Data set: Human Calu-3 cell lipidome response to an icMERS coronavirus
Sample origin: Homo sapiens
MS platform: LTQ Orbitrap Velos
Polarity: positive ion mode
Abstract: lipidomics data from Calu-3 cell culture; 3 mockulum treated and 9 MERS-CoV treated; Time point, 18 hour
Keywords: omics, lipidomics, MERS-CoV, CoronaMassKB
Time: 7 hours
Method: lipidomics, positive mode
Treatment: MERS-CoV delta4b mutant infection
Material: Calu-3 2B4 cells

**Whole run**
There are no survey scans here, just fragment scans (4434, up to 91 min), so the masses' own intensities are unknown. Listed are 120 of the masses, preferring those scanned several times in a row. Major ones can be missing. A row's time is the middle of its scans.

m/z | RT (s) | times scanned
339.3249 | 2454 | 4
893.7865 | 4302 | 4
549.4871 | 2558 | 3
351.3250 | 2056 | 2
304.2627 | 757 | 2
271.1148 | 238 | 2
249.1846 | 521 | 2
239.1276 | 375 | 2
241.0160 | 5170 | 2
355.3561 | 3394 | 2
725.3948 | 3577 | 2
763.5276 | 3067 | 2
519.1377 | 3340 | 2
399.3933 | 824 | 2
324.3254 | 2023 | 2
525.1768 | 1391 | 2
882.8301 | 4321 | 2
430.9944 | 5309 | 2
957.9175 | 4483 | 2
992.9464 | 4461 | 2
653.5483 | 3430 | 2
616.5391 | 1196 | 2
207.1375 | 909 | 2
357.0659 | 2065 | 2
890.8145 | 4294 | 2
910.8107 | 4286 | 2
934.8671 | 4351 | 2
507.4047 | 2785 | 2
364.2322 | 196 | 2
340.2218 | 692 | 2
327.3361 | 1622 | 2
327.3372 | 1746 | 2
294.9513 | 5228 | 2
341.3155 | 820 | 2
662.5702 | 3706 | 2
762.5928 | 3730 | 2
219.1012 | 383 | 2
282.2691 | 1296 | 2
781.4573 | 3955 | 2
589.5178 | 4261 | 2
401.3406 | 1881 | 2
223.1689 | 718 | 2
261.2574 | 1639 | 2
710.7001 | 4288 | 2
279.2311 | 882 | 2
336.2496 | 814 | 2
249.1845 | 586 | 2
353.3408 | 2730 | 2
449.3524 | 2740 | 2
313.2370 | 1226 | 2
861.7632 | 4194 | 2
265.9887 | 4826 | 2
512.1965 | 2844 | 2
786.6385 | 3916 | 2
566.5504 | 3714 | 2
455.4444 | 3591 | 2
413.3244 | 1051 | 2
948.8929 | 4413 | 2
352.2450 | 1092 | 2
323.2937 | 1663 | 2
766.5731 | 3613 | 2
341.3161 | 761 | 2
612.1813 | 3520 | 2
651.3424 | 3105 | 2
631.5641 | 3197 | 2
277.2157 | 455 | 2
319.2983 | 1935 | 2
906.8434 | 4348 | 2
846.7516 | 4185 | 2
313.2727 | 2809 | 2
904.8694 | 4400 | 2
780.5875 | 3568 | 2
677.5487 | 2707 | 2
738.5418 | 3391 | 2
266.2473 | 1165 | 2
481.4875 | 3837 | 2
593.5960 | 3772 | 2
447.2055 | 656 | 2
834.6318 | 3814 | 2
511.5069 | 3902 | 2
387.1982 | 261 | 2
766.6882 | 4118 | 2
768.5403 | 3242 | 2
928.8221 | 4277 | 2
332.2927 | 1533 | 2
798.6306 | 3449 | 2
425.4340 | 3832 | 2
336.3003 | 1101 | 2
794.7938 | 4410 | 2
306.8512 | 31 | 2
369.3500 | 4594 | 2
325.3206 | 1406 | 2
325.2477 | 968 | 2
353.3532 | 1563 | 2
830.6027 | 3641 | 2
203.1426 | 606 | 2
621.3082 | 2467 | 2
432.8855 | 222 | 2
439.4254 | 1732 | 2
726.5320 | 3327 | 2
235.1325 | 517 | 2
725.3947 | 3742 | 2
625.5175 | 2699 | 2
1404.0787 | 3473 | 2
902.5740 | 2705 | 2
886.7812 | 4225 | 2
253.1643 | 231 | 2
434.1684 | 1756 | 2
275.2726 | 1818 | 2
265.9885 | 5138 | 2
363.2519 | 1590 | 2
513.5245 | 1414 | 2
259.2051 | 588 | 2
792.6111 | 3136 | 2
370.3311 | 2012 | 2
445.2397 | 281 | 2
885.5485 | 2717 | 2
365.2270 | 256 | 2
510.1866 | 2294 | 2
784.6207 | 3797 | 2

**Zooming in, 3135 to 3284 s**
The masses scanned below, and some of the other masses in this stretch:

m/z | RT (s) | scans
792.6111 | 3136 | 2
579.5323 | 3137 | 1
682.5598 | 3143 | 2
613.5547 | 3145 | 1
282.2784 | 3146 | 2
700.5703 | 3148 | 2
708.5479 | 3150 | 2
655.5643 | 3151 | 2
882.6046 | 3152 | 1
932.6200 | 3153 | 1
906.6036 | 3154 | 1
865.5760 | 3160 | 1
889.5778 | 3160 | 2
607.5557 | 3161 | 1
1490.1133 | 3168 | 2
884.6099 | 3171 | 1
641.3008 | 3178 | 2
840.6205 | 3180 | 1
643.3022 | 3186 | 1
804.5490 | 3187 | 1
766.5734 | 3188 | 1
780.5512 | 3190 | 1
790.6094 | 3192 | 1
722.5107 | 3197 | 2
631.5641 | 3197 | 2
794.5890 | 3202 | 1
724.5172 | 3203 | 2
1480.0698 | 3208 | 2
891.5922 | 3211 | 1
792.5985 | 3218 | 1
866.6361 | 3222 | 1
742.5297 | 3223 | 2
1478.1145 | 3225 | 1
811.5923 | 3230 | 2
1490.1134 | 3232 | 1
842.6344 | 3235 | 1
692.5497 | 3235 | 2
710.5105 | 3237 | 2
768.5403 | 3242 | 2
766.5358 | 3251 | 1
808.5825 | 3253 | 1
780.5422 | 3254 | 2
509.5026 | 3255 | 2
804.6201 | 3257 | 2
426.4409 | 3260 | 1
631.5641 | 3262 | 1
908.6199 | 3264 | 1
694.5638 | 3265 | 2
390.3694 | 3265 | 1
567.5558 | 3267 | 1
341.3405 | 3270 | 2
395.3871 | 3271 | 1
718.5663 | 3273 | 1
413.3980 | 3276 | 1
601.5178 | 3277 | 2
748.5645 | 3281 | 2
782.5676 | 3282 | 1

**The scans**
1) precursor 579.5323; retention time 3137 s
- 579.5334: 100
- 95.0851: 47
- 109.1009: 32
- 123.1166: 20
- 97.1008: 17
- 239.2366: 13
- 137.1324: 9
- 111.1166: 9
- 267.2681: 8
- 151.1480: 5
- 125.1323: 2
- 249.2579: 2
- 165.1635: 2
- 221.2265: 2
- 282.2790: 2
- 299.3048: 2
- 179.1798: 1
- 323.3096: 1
Ion formula probably C37H71O4+.
Fragment ions: m/z 579.5334 precursor; m/z 267.2681 C18H35O+; m/z 249.2579 C18H33+; m/z 239.2366 C16H31O+; m/z 221.2265 C16H29+; m/z 165.1635 C12H21+; m/z 151.1480 C11H19+; m/z 137.1324 C10H17+; m/z 125.1323 C9H17+; m/z 123.1166 C9H15+; m/z 111.1166 C8H15+; m/z 109.1009 C8H13+; m/z 97.1008 C7H13+; m/z 95.0851 C7H11+

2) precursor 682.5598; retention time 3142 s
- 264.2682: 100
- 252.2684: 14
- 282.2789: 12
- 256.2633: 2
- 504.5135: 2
Likely the lipid HexCer 34:1;O2 (C40H77NO8, [M+H-H2O]+). Estimated probability 0.81.
Fragment ions: m/z 282.2789 C18H36NO+; m/z 264.2682 C18H34N+; m/z 252.2684 C17H34N+

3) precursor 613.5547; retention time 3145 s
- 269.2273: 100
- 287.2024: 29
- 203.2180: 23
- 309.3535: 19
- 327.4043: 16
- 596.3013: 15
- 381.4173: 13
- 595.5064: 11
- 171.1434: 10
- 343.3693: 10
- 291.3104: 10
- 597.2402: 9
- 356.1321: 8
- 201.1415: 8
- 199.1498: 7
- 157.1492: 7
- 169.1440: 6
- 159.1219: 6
Ion formula probably C41H73O3+.

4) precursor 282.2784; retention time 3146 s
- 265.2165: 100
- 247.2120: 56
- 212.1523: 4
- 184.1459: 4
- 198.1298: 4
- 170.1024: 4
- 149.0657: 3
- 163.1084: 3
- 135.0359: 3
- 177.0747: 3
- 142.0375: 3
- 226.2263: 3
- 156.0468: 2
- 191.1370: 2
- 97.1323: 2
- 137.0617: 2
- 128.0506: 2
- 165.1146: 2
Composition C18H36NO+; not identified further. This scan alone may not settle the call. Some main peaks are unassigned, so the spectrum may be mixed.

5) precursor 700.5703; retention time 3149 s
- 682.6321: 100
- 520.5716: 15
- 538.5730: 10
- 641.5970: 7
Ion formula probably C40H78NO8+. Some main peaks are unassigned, so the spectrum may be mixed.

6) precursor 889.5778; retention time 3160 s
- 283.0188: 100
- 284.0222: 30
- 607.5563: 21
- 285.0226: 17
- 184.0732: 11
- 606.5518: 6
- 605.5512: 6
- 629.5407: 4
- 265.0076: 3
Ion formula probably C47H86O13P+. Another ion of the same compound would help confirm this.

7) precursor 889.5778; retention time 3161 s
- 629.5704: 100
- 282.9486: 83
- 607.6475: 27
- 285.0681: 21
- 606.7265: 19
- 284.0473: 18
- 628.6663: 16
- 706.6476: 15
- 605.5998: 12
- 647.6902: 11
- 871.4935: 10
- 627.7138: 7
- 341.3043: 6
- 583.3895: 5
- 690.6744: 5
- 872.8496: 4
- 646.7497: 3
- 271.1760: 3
Ion formula probably C47H86O13P+. Another ion of the same compound would help confirm this. Estimated probability 0.65.
Fragment ions: m/z 629.5704 C38H77O6+; m/z 605.5998 C44H77+; m/z 341.3043 C21H41O3+; m/z 285.0681 C16H14O3P+; m/z 282.9486 C6H4O11P+

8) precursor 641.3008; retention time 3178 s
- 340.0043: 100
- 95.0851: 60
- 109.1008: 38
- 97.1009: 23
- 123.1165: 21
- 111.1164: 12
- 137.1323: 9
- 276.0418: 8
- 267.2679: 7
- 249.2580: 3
Small ions: 137.1323 C10H17+, 123.1165 C9H15+, 111.1164 C8H15+, 109.1008 C8H13+, 97.1009 C7H13+, 95.0851 C7H11+.

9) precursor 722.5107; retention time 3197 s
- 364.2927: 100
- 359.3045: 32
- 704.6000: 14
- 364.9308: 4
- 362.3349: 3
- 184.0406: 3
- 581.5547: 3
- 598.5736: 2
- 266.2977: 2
Composition C41H73NO7P+; not identified further. This scan alone may not settle the call. Some main peaks are unassigned, so the spectrum may be mixed.

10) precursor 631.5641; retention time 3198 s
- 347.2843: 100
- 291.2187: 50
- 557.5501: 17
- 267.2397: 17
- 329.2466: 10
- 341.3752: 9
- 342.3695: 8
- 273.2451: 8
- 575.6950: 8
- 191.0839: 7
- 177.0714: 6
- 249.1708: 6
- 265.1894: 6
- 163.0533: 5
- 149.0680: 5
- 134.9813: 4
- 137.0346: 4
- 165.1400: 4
Composition C41H75O4+; not identified further. This scan alone may not settle the call.

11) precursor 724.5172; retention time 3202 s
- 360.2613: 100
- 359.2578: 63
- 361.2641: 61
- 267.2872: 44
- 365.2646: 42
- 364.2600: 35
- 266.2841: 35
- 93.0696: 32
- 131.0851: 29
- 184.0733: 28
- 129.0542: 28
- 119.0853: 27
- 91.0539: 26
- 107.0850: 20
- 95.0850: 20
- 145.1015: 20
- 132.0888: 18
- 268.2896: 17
Composition C41H73NO7P+; not identified further. Estimated probability 0.94. Class: Glycerophospholipids. The selected precursor is its M+2 isotope peak.

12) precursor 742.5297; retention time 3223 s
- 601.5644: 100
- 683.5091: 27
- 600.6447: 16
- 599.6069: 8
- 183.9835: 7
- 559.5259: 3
Ion formula probably C41H75NO8P+. The selected precursor is its M+2 isotope peak.

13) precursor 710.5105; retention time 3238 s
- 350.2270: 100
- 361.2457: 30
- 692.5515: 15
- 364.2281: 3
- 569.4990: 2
Composition C40H73NO7P+; not identified further. This scan alone may not settle the call.

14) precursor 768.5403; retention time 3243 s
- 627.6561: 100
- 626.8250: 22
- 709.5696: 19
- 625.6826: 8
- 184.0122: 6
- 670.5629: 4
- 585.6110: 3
Ion formula probably C43H77NO8P+. The selected precursor is its M+2 isotope peak.

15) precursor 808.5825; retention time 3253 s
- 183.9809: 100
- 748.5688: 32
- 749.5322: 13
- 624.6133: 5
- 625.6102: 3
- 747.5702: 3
Ion formula probably C46H83NO8P+. This scan alone may not settle the call.

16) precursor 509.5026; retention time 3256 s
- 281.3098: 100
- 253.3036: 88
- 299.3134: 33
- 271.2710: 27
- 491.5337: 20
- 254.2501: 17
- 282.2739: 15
Composition C32H65N2O2+; not identified further. This scan alone may not settle the call. Some main peaks are unassigned, so the spectrum may be mixed.

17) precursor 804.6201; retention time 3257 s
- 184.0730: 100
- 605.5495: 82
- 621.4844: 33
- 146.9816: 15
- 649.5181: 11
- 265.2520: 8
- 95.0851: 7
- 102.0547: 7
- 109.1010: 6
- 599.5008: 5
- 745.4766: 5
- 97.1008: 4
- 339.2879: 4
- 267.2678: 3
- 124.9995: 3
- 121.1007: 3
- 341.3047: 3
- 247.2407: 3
Small ions: 109.1010 C8H13+, 102.0547 C4H8NO2+, 95.0851 C7H11+.

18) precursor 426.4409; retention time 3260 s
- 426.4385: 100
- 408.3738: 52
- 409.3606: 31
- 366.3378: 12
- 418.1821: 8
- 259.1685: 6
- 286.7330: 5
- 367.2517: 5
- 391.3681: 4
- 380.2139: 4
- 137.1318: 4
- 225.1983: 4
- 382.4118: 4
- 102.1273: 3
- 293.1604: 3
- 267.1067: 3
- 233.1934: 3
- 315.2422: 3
Small ions: 137.1318 C10H17+, 102.1273 C6H16N+.

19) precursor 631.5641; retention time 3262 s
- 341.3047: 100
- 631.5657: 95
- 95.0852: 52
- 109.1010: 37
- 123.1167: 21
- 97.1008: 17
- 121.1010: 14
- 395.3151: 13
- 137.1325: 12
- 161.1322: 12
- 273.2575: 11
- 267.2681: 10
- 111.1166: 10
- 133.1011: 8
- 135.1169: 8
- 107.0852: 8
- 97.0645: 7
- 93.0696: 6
Ion C41H75O4+, likely [M+H-H2O]+ of C41H76O5; structure open. Estimated probability 0.91.
Fragment ions: m/z 631.5657 precursor; m/z 395.3151 C24H43O4+; m/z 341.3047 C21H41O3+; m/z 273.2575 C20H33+; m/z 267.2681 C18H35O+; m/z 161.1322 C12H17+; m/z 137.1325 C10H17+; m/z 135.1169 C10H15+; m/z 133.1011 C10H13+; m/z 123.1167 C9H15+; m/z 121.1010 C9H13+; m/z 111.1166 C8H15+; m/z 109.1010 C8H13+; m/z 107.0852 C8H11+; m/z 97.1008 C7H13+; m/z 97.0645 C6H9O+; m/z 95.0852 C7H11+; m/z 93.0696 C7H9+

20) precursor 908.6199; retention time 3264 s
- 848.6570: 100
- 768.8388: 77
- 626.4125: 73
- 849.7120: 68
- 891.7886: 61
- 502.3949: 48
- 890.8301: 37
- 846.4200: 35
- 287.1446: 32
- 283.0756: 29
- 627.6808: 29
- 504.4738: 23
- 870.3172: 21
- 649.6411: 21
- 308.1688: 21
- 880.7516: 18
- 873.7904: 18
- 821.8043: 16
Ion formula probably C47H91NO13P+. This scan alone may not settle the call. Some main peaks are unassigned, so the spectrum may be mixed.

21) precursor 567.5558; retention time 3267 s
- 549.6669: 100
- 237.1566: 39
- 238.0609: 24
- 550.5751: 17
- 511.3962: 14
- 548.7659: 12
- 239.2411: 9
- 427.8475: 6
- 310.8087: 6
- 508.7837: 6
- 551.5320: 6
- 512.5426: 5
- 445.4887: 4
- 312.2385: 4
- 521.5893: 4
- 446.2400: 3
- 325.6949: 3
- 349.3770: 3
Likely inorganic or metal-containing ion. This scan alone may not settle the call. Estimated probability 0.76.

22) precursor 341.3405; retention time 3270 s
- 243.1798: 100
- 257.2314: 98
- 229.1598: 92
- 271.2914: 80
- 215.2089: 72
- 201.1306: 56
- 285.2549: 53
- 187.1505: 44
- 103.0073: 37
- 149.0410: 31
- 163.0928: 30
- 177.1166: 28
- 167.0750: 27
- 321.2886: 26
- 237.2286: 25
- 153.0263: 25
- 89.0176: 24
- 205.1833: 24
Composition C22H45O2+; not identified further. This scan alone may not settle the call. Some main peaks are unassigned, so the spectrum may be mixed.

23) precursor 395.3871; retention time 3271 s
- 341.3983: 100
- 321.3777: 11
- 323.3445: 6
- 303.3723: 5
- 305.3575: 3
Ion formula probably C26H51O2+. This scan alone may not settle the call. Some main peaks are unassigned, so the spectrum may be mixed.

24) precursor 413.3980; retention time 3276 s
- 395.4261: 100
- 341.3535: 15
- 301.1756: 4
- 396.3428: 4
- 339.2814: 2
Ion formula probably C26H53O3+. This scan alone may not settle the call. Some main peaks are unassigned, so the spectrum may be mixed.

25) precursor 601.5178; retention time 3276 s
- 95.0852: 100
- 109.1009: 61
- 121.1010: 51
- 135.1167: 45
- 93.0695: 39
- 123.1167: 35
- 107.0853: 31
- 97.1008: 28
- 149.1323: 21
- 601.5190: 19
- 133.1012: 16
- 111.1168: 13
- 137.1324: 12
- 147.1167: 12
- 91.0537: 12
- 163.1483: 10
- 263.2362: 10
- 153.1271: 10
Ion C39H69O4+, likely [M+H-H2O]+ of C39H70O5; structure open. Estimated probability 0.83.
Fragment ions: m/z 601.5190 precursor; m/z 263.2362 C18H31O+; m/z 163.1483 C12H19+; m/z 153.1271 C10H17O+; m/z 149.1323 C11H17+; m/z 147.1167 C11H15+; m/z 137.1324 C10H17+; m/z 135.1167 C10H15+; m/z 133.1012 C10H13+; m/z 123.1167 C9H15+; m/z 121.1010 C9H13+; m/z 111.1168 C8H15+; m/z 109.1009 C8H13+; m/z 107.0853 C8H11+; m/z 97.1008 C7H13+; m/z 95.0852 C7H11+; m/z 93.0695 C7H9+; m/z 91.0537 C7H7+

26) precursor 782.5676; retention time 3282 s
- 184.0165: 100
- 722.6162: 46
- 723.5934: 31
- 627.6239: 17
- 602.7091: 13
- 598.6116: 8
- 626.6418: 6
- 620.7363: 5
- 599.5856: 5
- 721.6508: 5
Ion formula probably C44H81NO8P+. This scan alone may not settle the call. Some main peaks are unassigned, so the spectrum may be mixed.

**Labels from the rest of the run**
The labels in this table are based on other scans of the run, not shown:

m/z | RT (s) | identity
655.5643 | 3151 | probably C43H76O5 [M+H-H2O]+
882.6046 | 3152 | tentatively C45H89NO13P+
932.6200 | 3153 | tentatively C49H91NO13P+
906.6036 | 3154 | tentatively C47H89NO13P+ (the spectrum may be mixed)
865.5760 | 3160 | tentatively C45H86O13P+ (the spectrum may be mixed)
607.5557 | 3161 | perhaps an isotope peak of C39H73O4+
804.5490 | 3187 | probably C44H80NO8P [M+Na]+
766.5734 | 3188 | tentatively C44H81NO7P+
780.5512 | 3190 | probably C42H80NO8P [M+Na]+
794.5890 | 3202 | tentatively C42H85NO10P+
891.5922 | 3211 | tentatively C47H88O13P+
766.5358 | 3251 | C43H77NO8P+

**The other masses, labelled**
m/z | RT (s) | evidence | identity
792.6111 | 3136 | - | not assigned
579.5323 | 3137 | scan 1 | tentatively C37H71O4+
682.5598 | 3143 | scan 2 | likely HexCer 34:1;O2, C40H77NO8 [M+H-H2O]+
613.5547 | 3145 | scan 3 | tentatively C41H73O3+
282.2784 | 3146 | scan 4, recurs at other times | probably C18H36NO+ (the spectrum may be mixed) (perhaps background, or a peak's tail)
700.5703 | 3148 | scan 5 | tentatively C40H78NO8+ (the spectrum may be mixed)
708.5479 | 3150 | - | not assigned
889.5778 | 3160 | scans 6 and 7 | tentatively C47H86O13P+
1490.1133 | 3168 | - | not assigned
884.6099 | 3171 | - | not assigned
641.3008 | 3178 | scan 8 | not assigned
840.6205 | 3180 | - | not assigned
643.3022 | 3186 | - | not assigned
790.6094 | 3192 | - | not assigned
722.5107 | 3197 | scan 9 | probably C41H73NO7P+ (the spectrum may be mixed)
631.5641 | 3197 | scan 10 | probably C41H75O4+
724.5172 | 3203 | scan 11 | perhaps an isotope peak of C41H73NO7P+
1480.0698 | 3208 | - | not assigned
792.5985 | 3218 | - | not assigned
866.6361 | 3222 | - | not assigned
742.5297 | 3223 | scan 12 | perhaps an isotope peak of C41H75NO8P+
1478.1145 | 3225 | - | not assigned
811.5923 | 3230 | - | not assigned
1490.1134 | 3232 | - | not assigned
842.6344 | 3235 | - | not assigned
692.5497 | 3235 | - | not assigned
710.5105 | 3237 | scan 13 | probably C40H73NO7P+
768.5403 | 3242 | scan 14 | perhaps an isotope peak of C43H77NO8P+
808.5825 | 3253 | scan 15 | tentatively C46H83NO8P+
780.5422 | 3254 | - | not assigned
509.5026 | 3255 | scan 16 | probably C32H65N2O2+ (the spectrum may be mixed)
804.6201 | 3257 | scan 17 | not assigned
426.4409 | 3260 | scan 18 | not assigned
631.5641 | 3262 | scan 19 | probably C41H76O5 [M+H-H2O]+
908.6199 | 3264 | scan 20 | tentatively C47H91NO13P+ (the spectrum may be mixed)
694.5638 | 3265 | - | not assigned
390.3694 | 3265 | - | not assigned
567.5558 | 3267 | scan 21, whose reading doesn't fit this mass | not assigned
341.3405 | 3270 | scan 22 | probably C22H45O2+ (the spectrum may be mixed)
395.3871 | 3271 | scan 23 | tentatively C26H51O2+ (the spectrum may be mixed)
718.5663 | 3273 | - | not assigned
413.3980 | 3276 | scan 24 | tentatively C26H53O3+ (the spectrum may be mixed)
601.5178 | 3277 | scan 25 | probably C39H70O5 [M+H-H2O]+
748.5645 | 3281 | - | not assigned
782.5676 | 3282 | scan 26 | tentatively C44H81NO8P+ (the spectrum may be mixed)